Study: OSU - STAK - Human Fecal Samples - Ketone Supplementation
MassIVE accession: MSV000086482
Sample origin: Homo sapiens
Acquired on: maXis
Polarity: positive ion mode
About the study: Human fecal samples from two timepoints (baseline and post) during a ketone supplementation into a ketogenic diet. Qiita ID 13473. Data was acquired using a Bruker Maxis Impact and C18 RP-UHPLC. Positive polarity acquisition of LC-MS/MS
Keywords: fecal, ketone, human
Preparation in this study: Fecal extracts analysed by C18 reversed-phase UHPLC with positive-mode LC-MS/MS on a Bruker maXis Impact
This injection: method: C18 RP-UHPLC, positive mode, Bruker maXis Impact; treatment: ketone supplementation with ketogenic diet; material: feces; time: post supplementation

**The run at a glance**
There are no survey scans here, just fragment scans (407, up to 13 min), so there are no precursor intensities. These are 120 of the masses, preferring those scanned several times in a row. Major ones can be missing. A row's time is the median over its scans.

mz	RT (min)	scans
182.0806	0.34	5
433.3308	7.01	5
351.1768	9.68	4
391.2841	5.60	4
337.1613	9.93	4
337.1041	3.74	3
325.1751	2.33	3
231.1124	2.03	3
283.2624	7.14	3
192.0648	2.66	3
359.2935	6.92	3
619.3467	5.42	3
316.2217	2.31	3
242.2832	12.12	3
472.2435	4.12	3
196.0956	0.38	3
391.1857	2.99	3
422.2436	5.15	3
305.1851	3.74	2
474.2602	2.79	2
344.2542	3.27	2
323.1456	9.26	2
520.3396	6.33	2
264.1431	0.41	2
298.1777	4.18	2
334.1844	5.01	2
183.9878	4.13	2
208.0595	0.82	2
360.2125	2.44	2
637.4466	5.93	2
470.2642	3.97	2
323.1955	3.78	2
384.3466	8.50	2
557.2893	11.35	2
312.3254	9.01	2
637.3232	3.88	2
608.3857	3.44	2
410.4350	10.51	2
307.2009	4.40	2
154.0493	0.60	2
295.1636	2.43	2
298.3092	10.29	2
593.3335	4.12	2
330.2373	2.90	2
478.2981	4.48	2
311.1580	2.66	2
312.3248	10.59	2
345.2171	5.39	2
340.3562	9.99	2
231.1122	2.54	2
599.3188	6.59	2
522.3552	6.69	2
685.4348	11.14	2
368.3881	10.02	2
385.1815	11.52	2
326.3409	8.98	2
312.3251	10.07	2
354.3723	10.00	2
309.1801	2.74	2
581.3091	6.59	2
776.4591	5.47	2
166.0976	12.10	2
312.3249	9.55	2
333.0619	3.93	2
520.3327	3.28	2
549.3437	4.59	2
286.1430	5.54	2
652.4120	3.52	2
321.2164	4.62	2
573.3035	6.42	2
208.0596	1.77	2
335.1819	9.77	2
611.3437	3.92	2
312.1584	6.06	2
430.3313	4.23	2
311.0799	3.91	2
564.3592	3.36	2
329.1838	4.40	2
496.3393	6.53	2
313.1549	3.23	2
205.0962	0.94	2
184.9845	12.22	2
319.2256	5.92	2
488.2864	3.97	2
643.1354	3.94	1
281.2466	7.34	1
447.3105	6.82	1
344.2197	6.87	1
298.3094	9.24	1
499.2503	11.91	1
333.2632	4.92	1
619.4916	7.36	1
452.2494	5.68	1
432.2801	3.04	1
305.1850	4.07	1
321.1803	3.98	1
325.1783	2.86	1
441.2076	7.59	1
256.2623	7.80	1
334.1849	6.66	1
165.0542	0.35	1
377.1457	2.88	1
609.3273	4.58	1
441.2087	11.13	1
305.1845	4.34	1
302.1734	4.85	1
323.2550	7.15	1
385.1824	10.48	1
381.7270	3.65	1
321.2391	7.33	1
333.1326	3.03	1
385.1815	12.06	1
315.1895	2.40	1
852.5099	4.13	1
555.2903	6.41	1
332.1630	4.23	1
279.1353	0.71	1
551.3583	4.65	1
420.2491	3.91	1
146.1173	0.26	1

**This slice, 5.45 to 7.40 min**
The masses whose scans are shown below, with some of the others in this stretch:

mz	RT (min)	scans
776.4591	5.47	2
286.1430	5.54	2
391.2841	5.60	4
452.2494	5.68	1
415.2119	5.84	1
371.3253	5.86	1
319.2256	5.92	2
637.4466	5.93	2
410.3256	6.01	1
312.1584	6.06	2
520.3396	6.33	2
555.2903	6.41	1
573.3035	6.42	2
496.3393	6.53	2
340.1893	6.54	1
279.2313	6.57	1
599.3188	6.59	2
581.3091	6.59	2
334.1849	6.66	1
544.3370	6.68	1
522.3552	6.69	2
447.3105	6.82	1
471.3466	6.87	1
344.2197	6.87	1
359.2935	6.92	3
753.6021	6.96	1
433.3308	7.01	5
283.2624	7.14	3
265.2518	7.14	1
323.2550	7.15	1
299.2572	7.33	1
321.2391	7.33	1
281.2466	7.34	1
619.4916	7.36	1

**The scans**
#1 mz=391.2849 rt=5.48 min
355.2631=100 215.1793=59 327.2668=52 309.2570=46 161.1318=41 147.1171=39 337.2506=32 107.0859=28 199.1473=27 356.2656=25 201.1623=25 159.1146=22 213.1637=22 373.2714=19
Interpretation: Putatively 12-Ketolithocholic acid (C24H38O4, [M+H]+): CC(CCC(=O)O)C1CCC2C3CCC4CC(O)CCC4(C)C3CC(=O)C12C.
Peak formulas, by exact mass:
107.0859 C8H11+
147.1171 C11H15+
161.1318 C12H17+
199.1473 C15H19+
213.1637 C16H21+
215.1793 C16H23+
309.2570 C23H33+
327.2668 C23H35O+ (CH2O2 + H2O lost)
337.2506 C24H33O+ (3 H2O lost)
355.2631 C24H35O2+ (2 H2O lost)
373.2714 C24H37O3+ (H2O lost)

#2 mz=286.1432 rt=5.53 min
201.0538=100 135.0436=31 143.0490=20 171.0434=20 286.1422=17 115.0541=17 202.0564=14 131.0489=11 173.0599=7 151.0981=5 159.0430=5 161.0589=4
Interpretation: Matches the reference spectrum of Piperine. Formula C17H19NO3, ion [M+H]+, structure O=C(C=CC=Cc1ccc2c(c1)OCO2)N1CCCCC1. Regioisomers cannot be ruled out by MS2.
Peak formulas, by exact mass:
115.0541 C9H7+
135.0436 C8H7O2+
143.0490 C10H7O+
159.0430 C10H7O2+
171.0434 C11H7O2+
173.0599 C11H9O2+ from *C=CC=Cc1ccc2c(c1)OCO2
201.0538 C12H9O3+ from *C(=O)C=CC=Cc1ccc2c(c1)OCO2
286.1422 C17H20NO3+ (precursor)

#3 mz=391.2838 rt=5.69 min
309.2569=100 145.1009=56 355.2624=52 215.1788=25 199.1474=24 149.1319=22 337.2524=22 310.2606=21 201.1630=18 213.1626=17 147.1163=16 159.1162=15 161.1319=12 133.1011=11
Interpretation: [M+H]+ of 12-Ketolithocholic acid (C24H38O4); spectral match. CC(CCC(=O)O)C1CCC2C3CCC4CC(O)CCC4(C)C3CC(=O)C12C.
Peak formulas, by exact mass:
133.1011 C10H13+
145.1009 C11H13+
147.1163 C11H15+
149.1319 C11H17+
159.1162 C12H15+
161.1319 C12H17+
199.1474 C15H19+
201.1630 C15H21+
213.1626 C16H21+
215.1788 C16H23+
309.2569 C23H33+
337.2524 C24H33O+ (3 H2O lost)
355.2624 C24H35O2+ (2 H2O lost)

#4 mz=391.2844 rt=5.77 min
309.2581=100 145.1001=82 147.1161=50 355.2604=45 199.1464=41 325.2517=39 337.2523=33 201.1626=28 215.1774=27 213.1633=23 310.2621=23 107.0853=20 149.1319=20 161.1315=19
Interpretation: Putatively 12-Ketolithocholic acid (C24H38O4, [M+H]+): CC(CCC(=O)O)C1CCC2C3CCC4CC(O)CCC4(C)C3CC(=O)C12C Stereochemistry is not determined.
Peak formulas, by exact mass:
107.0853 C8H11+
145.1001 C11H13+
147.1161 C11H15+
149.1319 C11H17+
161.1315 C12H17+
201.1626 C15H21+
213.1633 C16H21+
309.2581 C23H33+
337.2523 C24H33O+ (3 H2O lost)

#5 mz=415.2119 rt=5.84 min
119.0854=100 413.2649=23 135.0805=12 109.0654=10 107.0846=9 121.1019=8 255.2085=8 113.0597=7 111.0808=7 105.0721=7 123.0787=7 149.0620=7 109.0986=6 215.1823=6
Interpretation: Best ion formula, uncertain: C24H31O6+.
Structure candidates for C24H32O7 [M+H-H2O]+, most likely first:
COCC(Cc1ccc(OC)c(OC)c1)C(COC)Cc1cc(OC)c2c(c1)OCO2, p=44%
not listed, p=56%
Peak formulas, by exact mass:
107.0846 C8H11+
109.0654 C7H9O+
111.0808 C7H11O+
113.0597 C6H9O2+
119.0854 C9H11+
135.0805 C9H11O+

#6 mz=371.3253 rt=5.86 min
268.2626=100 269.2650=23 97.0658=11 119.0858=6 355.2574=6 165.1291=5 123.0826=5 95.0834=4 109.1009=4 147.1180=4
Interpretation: Composition C21H43N2O3+; not identified further.
Peak formulas, by exact mass:
109.1009 C8H13+
119.0858 C9H11+
268.2626 C17H34NO+

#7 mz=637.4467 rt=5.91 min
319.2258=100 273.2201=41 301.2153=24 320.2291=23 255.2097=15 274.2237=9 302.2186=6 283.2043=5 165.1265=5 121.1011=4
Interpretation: Composition C40H61O6+; not identified further.
Peak formulas, by exact mass:
121.1011 C9H13+
165.1265 C11H17O+
255.2097 C19H27+
273.2201 C19H29O+
283.2043 C20H27O+
301.2153 C20H29O2+
319.2258 C20H31O3+

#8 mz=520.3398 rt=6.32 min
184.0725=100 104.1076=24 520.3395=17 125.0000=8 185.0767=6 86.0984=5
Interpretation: [M+H]+ of LPC 18:2, C26H50NO7P (rule-based lipid annotation). Double-bond position and branching are not determined.
Peak formulas, by exact mass:
104.1076 C5H14NO+
125.0000 C2H6O4P+
184.0725 C5H15NO4P+
520.3395 C26H51NO7P+ (precursor)

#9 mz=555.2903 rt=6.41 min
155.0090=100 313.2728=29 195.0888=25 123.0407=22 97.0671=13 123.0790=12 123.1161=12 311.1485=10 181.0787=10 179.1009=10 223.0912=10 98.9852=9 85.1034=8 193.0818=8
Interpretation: Best ion formula, uncertain: C25H48O11P+. Another ion of the same compound would help confirm this.

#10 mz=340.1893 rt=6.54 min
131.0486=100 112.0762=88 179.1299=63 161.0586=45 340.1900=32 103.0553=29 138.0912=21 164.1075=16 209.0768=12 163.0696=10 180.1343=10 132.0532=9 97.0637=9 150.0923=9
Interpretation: Composition C21H26NO3+; not identified further.
Peak formulas, by exact mass:
97.0637 C6H9O+
112.0762 C6H10NO+
131.0486 C9H7O+
138.0912 C8H12NO+
161.0586 C10H9O2+
164.1075 C10H14NO+
179.1299 C11H17NO+•
340.1900 C21H26NO3+ (precursor)

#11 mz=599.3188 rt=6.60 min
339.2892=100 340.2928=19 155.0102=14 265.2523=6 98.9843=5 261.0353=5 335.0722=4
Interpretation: Ion C27H52O12P+, likely [M+H]+ of C27H51O12P; structure open. Likely class: Glycerophospholipids.
Peak formulas, by exact mass:
98.9843 H4O4P+
155.0102 C3H8O5P+
261.0353 C6H14O9P+
265.2523 C18H33O+
335.0722 C9H20O11P+
339.2892 C21H39O3+

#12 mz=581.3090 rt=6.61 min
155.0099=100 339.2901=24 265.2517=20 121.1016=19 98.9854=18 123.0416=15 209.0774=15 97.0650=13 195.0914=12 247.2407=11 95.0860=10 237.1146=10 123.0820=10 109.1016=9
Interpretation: Elutes with scan 11, and together they fit one molecule, C27H51O12P, as [M+H]+ there and [M+H-H2O]+ here. That would make the ion C27H50O11P+.
Peak formulas, by exact mass:
95.0860 C7H11+
97.0650 C6H9O+
109.1016 C8H13+
121.1016 C9H13+
155.0099 C3H8O5P+
247.2407 C18H31+
265.2517 C18H33O+
339.2901 C21H39O3+

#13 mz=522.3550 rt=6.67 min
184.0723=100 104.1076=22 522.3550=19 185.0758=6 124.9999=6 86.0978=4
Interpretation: lysophosphatidylcholine; LPC 18:1; C26H52NO7P; [M+H]+.
Peak formulas, by exact mass:
104.1076 C5H14NO+
124.9999 C2H6O4P+
184.0723 C5H15NO4P+
522.3550 C26H53NO7P+ (precursor)

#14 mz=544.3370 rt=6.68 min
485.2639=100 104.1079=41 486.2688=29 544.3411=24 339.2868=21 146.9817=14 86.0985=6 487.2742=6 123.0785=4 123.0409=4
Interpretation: Appears at about the same time as scan 13, and together they fit one molecule, C26H52NO7P, as [M+H]+ there and [M+Na]+ here. That would make the ion C26H52NNaO7P+.
Peak formulas, by exact mass:
123.0409 C5H8NaO2+
123.0785 C6H12NaO+
146.9817 C2H5NaO4P+
339.2868 C19H40NaO3+
485.2639 C23H43NaO7P+ (C3H9N lost)
544.3411 C26H52NNaO7P+ (precursor)

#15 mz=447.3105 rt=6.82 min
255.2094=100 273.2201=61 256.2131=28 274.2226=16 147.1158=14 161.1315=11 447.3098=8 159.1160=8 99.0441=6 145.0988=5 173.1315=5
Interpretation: Ion C27H43O5+, likely [M+H]+ of C27H42O5; structure open.
Peak formulas, by exact mass:
99.0441 C5H7O2+
147.1158 C11H15+
159.1160 C12H15+
161.1315 C12H17+
173.1315 C13H17+
255.2094 C19H27+
273.2201 C19H29O+
447.3098 C27H43O5+ (precursor)

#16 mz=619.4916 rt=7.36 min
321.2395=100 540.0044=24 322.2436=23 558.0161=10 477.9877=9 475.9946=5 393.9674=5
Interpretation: Composition C36H68NaO6+; not identified further.
Peak formulas, by exact mass:
321.2395 C18H34NaO3+

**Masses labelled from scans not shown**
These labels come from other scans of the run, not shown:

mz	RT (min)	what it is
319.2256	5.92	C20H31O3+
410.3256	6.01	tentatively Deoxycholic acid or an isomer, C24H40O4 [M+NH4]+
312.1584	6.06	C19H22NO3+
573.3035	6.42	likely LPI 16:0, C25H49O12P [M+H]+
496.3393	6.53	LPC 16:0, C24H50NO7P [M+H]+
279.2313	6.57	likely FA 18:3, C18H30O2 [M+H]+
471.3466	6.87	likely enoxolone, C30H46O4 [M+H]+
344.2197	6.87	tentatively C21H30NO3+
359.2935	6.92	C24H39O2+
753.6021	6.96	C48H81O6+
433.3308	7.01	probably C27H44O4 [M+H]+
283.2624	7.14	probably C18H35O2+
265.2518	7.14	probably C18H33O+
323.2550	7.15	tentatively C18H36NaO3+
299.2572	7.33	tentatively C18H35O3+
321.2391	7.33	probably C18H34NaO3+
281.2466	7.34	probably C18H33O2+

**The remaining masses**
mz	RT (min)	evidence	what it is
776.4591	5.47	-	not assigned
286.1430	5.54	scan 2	putatively Piperine, C17H19NO3 [M+H]+
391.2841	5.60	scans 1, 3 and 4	putatively 12-Ketolithocholic acid, C24H38O4 [M+H]+
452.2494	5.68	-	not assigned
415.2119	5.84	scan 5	tentatively C24H31O6+
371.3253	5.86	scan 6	C21H43N2O3+
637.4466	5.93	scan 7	C40H61O6+
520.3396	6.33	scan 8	LPC 18:2, C26H50NO7P [M+H]+
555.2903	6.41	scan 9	tentatively C25H48O11P+
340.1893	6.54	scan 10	C21H26NO3+
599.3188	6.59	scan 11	probably C27H51O12P [M+H]+
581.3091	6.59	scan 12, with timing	probably [M+H-H2O]+ of the molecule that gives 599.3188 (C27H51O12P)
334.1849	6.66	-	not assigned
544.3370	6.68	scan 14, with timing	probably [M+Na]+ of the molecule that gives 522.3552 (LPC 18:1)
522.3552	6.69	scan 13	LPC 18:1, C26H52NO7P [M+H]+
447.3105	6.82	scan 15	probably C27H42O5 [M+H]+
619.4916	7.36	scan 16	C36H68NaO6+

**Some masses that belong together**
- At 6.59 min, 2 masses probably come from one molecule, C27H51O12P: 599.3188 [M+H]+ and 581.3091 [M+H-H2O]+.
- At 6.69 min, 2 masses probably come from one molecule, LPC 18:1 (C26H52NO7P): 522.3552 [M+H]+ and 544.3370 [M+Na]+.